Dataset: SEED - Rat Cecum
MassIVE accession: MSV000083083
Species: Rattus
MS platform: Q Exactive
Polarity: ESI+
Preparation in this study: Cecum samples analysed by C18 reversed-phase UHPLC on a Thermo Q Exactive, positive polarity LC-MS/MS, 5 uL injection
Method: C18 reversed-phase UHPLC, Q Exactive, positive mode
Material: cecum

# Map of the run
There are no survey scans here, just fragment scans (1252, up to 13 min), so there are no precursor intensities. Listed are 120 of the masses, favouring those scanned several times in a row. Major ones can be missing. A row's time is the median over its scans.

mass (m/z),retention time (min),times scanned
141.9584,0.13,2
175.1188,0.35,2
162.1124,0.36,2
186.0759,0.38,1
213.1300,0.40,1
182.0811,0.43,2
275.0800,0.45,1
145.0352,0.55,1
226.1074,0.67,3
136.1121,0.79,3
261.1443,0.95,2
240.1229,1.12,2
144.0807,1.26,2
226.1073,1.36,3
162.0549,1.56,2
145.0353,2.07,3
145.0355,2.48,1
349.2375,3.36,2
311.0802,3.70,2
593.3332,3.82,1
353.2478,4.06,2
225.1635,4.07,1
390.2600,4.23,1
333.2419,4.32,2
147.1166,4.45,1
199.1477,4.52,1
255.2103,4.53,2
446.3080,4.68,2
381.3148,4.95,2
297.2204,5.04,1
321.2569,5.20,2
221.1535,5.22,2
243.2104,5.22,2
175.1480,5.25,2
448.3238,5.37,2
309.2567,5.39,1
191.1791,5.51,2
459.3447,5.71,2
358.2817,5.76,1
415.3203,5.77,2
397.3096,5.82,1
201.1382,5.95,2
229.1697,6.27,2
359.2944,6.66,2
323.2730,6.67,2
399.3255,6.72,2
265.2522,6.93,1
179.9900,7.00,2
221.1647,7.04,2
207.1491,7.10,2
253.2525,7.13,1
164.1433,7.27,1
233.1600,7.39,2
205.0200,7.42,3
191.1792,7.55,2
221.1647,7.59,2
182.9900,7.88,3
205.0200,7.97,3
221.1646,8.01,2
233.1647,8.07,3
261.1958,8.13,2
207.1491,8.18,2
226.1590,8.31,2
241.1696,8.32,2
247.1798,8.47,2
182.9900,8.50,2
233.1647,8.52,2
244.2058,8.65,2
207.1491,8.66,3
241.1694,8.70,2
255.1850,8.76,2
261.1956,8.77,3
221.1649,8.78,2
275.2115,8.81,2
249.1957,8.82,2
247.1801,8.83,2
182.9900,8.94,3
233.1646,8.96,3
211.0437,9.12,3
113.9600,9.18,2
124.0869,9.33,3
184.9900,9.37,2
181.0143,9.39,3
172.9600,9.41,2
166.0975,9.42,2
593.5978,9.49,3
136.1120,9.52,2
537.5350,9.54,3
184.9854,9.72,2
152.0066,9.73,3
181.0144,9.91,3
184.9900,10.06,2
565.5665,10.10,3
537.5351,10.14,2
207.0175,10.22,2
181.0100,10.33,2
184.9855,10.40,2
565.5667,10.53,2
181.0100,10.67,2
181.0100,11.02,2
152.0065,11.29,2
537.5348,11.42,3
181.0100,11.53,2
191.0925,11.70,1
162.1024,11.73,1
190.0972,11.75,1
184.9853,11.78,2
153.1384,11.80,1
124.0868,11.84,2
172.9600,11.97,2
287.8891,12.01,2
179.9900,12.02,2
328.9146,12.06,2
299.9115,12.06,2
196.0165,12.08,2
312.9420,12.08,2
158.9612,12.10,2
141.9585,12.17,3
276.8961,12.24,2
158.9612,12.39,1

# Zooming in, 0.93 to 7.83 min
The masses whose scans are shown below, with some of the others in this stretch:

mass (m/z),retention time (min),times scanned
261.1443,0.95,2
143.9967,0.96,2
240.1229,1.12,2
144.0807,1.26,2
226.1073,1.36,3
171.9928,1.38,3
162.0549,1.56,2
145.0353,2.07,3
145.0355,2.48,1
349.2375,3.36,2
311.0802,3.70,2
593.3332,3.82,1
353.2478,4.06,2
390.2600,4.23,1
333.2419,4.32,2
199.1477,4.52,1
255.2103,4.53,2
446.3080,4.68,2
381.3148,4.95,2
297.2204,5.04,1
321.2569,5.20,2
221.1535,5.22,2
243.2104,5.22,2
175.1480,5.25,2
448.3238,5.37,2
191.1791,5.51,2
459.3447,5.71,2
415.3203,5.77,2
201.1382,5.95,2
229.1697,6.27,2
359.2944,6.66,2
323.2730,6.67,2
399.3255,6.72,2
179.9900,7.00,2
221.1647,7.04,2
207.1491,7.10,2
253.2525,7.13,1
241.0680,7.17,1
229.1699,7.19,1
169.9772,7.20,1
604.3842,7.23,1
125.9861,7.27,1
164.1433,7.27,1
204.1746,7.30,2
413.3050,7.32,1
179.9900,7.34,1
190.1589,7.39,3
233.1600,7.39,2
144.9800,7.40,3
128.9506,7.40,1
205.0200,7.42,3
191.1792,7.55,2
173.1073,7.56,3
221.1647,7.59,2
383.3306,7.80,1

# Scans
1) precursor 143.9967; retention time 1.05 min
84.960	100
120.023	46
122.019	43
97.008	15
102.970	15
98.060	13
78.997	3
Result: Reads as inorganic or metal-containing ion. A better scan would help confirm this.

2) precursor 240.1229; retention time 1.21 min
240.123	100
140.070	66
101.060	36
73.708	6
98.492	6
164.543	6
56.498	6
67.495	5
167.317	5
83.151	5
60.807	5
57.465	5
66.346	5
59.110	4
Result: C12H18NO4+; most likely C12H17NO4 as [M+H]+. No structure assigned.
Annotated peaks: m/z 240.123 precursor; m/z 140.070 C7H10NO2+ (C5H8O2 lost); m/z 101.060 C5H9O2+ (C7H9NO2 lost)

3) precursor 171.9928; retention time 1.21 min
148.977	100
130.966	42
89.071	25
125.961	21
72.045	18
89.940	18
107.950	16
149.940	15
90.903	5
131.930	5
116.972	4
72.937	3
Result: Reads as inorganic or metal-containing ion.

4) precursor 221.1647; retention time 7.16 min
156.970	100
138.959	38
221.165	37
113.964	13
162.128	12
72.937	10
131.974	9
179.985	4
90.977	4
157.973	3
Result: Reads as inorganic or metal-containing ion.

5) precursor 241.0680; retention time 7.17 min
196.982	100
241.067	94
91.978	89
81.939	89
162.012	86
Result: Ion formula probably C9H14NaO6+. A better scan would help confirm this.

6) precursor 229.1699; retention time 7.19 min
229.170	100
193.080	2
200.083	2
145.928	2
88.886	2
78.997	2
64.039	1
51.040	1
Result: Ion formula probably C15H21N2+. A better scan would help confirm this.

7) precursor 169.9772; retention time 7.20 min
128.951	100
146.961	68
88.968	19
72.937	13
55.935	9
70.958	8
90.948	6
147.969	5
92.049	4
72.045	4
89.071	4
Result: Reads as inorganic or metal-containing ion.

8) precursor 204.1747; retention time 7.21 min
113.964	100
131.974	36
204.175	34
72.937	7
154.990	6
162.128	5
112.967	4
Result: Ion formula probably C14H22N+. The call may need more than this one scan. Much of the strong signal is not assigned to this ion.

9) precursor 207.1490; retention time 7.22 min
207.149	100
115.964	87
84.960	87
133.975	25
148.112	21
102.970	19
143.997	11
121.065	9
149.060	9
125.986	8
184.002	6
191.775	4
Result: Small ions: 148.112 C10H14N+, 121.065 C8H9O+. No formula scored well. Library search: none.

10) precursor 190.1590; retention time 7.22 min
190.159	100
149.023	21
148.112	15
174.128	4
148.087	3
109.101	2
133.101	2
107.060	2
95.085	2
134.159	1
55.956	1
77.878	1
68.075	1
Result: The ion is C13H20N+.

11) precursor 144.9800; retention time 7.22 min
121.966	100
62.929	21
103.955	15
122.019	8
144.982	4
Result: Reads as inorganic or metal-containing ion.

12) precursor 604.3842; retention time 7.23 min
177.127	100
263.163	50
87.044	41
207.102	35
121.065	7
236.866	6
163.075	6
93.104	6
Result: Likely Cc1cc(CCC(=O)OCCOCCOCCOC(=O)CCc2cc(C)c(O)c(C(C)(C)C)c2)cc(C(C)(C)C)c1O (C34H50O8, [M+NH4]+).
Candidates for C34H50O8 [M+NH4]+, with the chance of each: Cc1cc(CCC(=O)OCCOCCOCCOC(=O)CCc2cc(C)c(O)c(C(C)(C)C)c2)cc(C(C)(C)C)c1O, p=0.84; something else, p=0.16
Annotated peaks: m/z 207.102 C12H15O3+; m/z 177.127 C12H17O+; m/z 163.075 C10H11O2+; m/z 121.065 C8H9O+; m/z 87.044 C4H7O2+

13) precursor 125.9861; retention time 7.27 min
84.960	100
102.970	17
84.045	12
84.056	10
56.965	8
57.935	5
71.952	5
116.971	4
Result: Likely calcium adduct ion: CaC3H4NO2+.

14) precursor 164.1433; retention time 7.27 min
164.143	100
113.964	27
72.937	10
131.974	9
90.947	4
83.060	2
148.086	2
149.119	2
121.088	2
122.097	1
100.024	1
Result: Reads as inorganic or metal-containing ion.

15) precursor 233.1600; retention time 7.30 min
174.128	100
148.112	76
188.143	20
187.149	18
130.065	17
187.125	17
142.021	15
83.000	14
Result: No formula scored well. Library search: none.

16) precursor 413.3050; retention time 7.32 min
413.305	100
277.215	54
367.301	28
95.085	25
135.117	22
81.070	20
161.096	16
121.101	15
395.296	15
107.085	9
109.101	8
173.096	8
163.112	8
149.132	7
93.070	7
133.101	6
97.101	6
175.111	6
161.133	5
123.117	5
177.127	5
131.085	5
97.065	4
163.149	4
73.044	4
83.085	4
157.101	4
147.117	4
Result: C27H41O3+; most likely C27H40O3 as [M+H]+. No structure assigned.
Candidates for C27H40O3 [M+H]+, with the chance of each: CC(CCCC(C)C1CCC2C3C=CC4=CC(=O)CCC4(C)C3CCC12C)C(=O)O (in silico), p=0.15; COC(=O)CCCCC(C)C1CCC2C3C=CC4=CC(=O)CCC4(C)C3CCC12C, p=0.04; something else, p=0.81
Annotated peaks: m/z 413.305 precursor; m/z 395.296 C27H39O2+ (H2O lost); m/z 177.127 C12H17O+; m/z 175.111 C12H15O+; m/z 173.096 C12H13O+; m/z 163.149 C12H19+; m/z 163.112 C11H15O+; m/z 161.133 C12H17+; m/z 161.096 C11H13O+; m/z 157.101 C12H13+; m/z 149.132 C11H17+; m/z 147.117 C11H15+; m/z 135.117 C10H15+; m/z 133.101 C10H13+; m/z 131.085 C10H11+; m/z 123.117 C9H15+; m/z 121.101 C9H13+; m/z 109.101 C8H13+; m/z 107.085 C8H11+; m/z 97.101 C7H13+; m/z 97.065 C6H9O+; m/z 95.085 C7H11+; m/z 93.070 C7H9+; m/z 83.085 C6H11+; m/z 81.070 C6H9+

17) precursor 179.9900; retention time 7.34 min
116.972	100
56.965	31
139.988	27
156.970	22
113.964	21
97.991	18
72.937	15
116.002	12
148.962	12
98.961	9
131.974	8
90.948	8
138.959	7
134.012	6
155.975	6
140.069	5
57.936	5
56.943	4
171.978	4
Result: Reads as inorganic or metal-containing ion.

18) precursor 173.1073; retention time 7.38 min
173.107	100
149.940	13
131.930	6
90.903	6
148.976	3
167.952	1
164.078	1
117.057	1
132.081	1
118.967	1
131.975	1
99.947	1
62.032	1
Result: Reads as inorganic or metal-containing ion.

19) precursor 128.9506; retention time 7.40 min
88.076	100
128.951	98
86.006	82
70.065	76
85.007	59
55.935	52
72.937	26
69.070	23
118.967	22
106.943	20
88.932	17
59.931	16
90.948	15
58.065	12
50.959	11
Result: Likely iron adduct ion: FeC2H3NO2+. A better scan would help confirm this.

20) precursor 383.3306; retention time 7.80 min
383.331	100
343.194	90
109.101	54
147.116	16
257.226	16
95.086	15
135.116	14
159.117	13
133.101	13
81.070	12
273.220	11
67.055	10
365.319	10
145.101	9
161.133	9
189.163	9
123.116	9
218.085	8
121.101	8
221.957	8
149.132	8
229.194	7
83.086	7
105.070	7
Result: Ion formula probably C27H43O+. Another ion of the same compound would help confirm this.
Annotated peaks: m/z 383.331 precursor; m/z 365.319 C27H41+ (H2O lost); m/z 273.220 C19H29O+ (C8H14 lost); m/z 257.226 C19H29+ (C8H14O lost); m/z 189.163 C14H21+ (C13H22O lost); m/z 161.133 C12H17+; m/z 159.117 C12H15+; m/z 149.132 C11H17+; m/z 147.116 C11H15+; m/z 145.101 C11H13+; m/z 135.116 C10H15+; m/z 133.101 C10H13+; m/z 123.116 C9H15+; m/z 121.101 C9H13+; m/z 109.101 C8H13+; m/z 105.070 C8H9+; m/z 95.086 C7H11+; m/z 83.086 C6H11+; m/z 81.070 C6H9+; m/z 67.055 C5H7+

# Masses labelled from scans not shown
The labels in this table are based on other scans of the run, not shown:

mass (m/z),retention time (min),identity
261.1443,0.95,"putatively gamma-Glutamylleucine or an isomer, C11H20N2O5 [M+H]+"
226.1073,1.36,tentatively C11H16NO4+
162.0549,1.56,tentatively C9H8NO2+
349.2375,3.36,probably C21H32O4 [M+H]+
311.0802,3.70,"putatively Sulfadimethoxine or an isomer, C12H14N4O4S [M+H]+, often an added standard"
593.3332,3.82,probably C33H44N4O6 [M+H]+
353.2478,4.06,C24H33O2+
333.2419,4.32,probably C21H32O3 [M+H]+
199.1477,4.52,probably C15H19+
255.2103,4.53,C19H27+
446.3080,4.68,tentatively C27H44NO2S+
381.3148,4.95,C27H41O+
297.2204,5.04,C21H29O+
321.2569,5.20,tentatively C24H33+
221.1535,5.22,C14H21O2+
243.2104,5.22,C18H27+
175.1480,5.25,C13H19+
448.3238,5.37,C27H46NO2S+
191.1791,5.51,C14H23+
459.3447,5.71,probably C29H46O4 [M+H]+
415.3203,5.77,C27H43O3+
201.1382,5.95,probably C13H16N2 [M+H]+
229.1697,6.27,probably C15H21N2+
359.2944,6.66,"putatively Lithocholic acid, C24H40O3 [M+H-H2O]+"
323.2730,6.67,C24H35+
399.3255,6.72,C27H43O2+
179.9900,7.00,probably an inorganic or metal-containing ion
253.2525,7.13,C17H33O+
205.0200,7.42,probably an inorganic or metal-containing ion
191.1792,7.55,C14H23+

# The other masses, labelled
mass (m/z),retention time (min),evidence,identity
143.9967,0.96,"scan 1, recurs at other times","probably an inorganic or metal-containing ion (perhaps background, or a peak's tail)"
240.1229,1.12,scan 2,probably C12H17NO4 [M+H]+
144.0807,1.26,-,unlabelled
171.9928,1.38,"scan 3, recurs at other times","probably an inorganic or metal-containing ion (perhaps background, or a peak's tail)"
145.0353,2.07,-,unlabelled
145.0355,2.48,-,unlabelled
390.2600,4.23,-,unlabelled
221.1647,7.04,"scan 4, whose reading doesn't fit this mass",unlabelled
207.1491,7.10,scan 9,unlabelled
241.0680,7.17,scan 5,tentatively C9H14NaO6+
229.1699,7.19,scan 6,tentatively C15H21N2+
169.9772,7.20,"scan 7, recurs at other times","probably an inorganic or metal-containing ion (perhaps background, or a peak's tail)"
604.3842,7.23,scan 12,"likely Cc1cc(CCC(=O)OCCOCCOCCOC(=O)CCc2cc(C)c(O)c(C(C)(C)C)c2)cc(C(C)(C)C)c1O, C34H50O8 [M+NH4]+, usually a lab contaminant"
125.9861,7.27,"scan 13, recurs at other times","probably a calcium adduct ion (perhaps background, or a peak's tail)"
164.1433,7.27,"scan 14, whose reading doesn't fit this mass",unlabelled
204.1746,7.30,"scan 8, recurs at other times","tentatively C14H22N+ (the spectrum may be mixed) (perhaps background, or a peak's tail)"
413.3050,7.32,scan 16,probably C27H40O3 [M+H]+
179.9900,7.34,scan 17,probably an inorganic or metal-containing ion
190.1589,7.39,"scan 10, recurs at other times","probably C13H20N+ (perhaps background, or a peak's tail)"
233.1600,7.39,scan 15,unlabelled
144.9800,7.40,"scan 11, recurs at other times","probably an inorganic or metal-containing ion (perhaps background, or a peak's tail)"
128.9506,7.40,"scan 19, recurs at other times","probably an iron adduct ion (perhaps background, or a peak's tail)"
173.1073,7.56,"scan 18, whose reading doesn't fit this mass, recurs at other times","unlabelled (perhaps background, or a peak's tail)"
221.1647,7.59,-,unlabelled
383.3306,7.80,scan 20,tentatively C27H43O+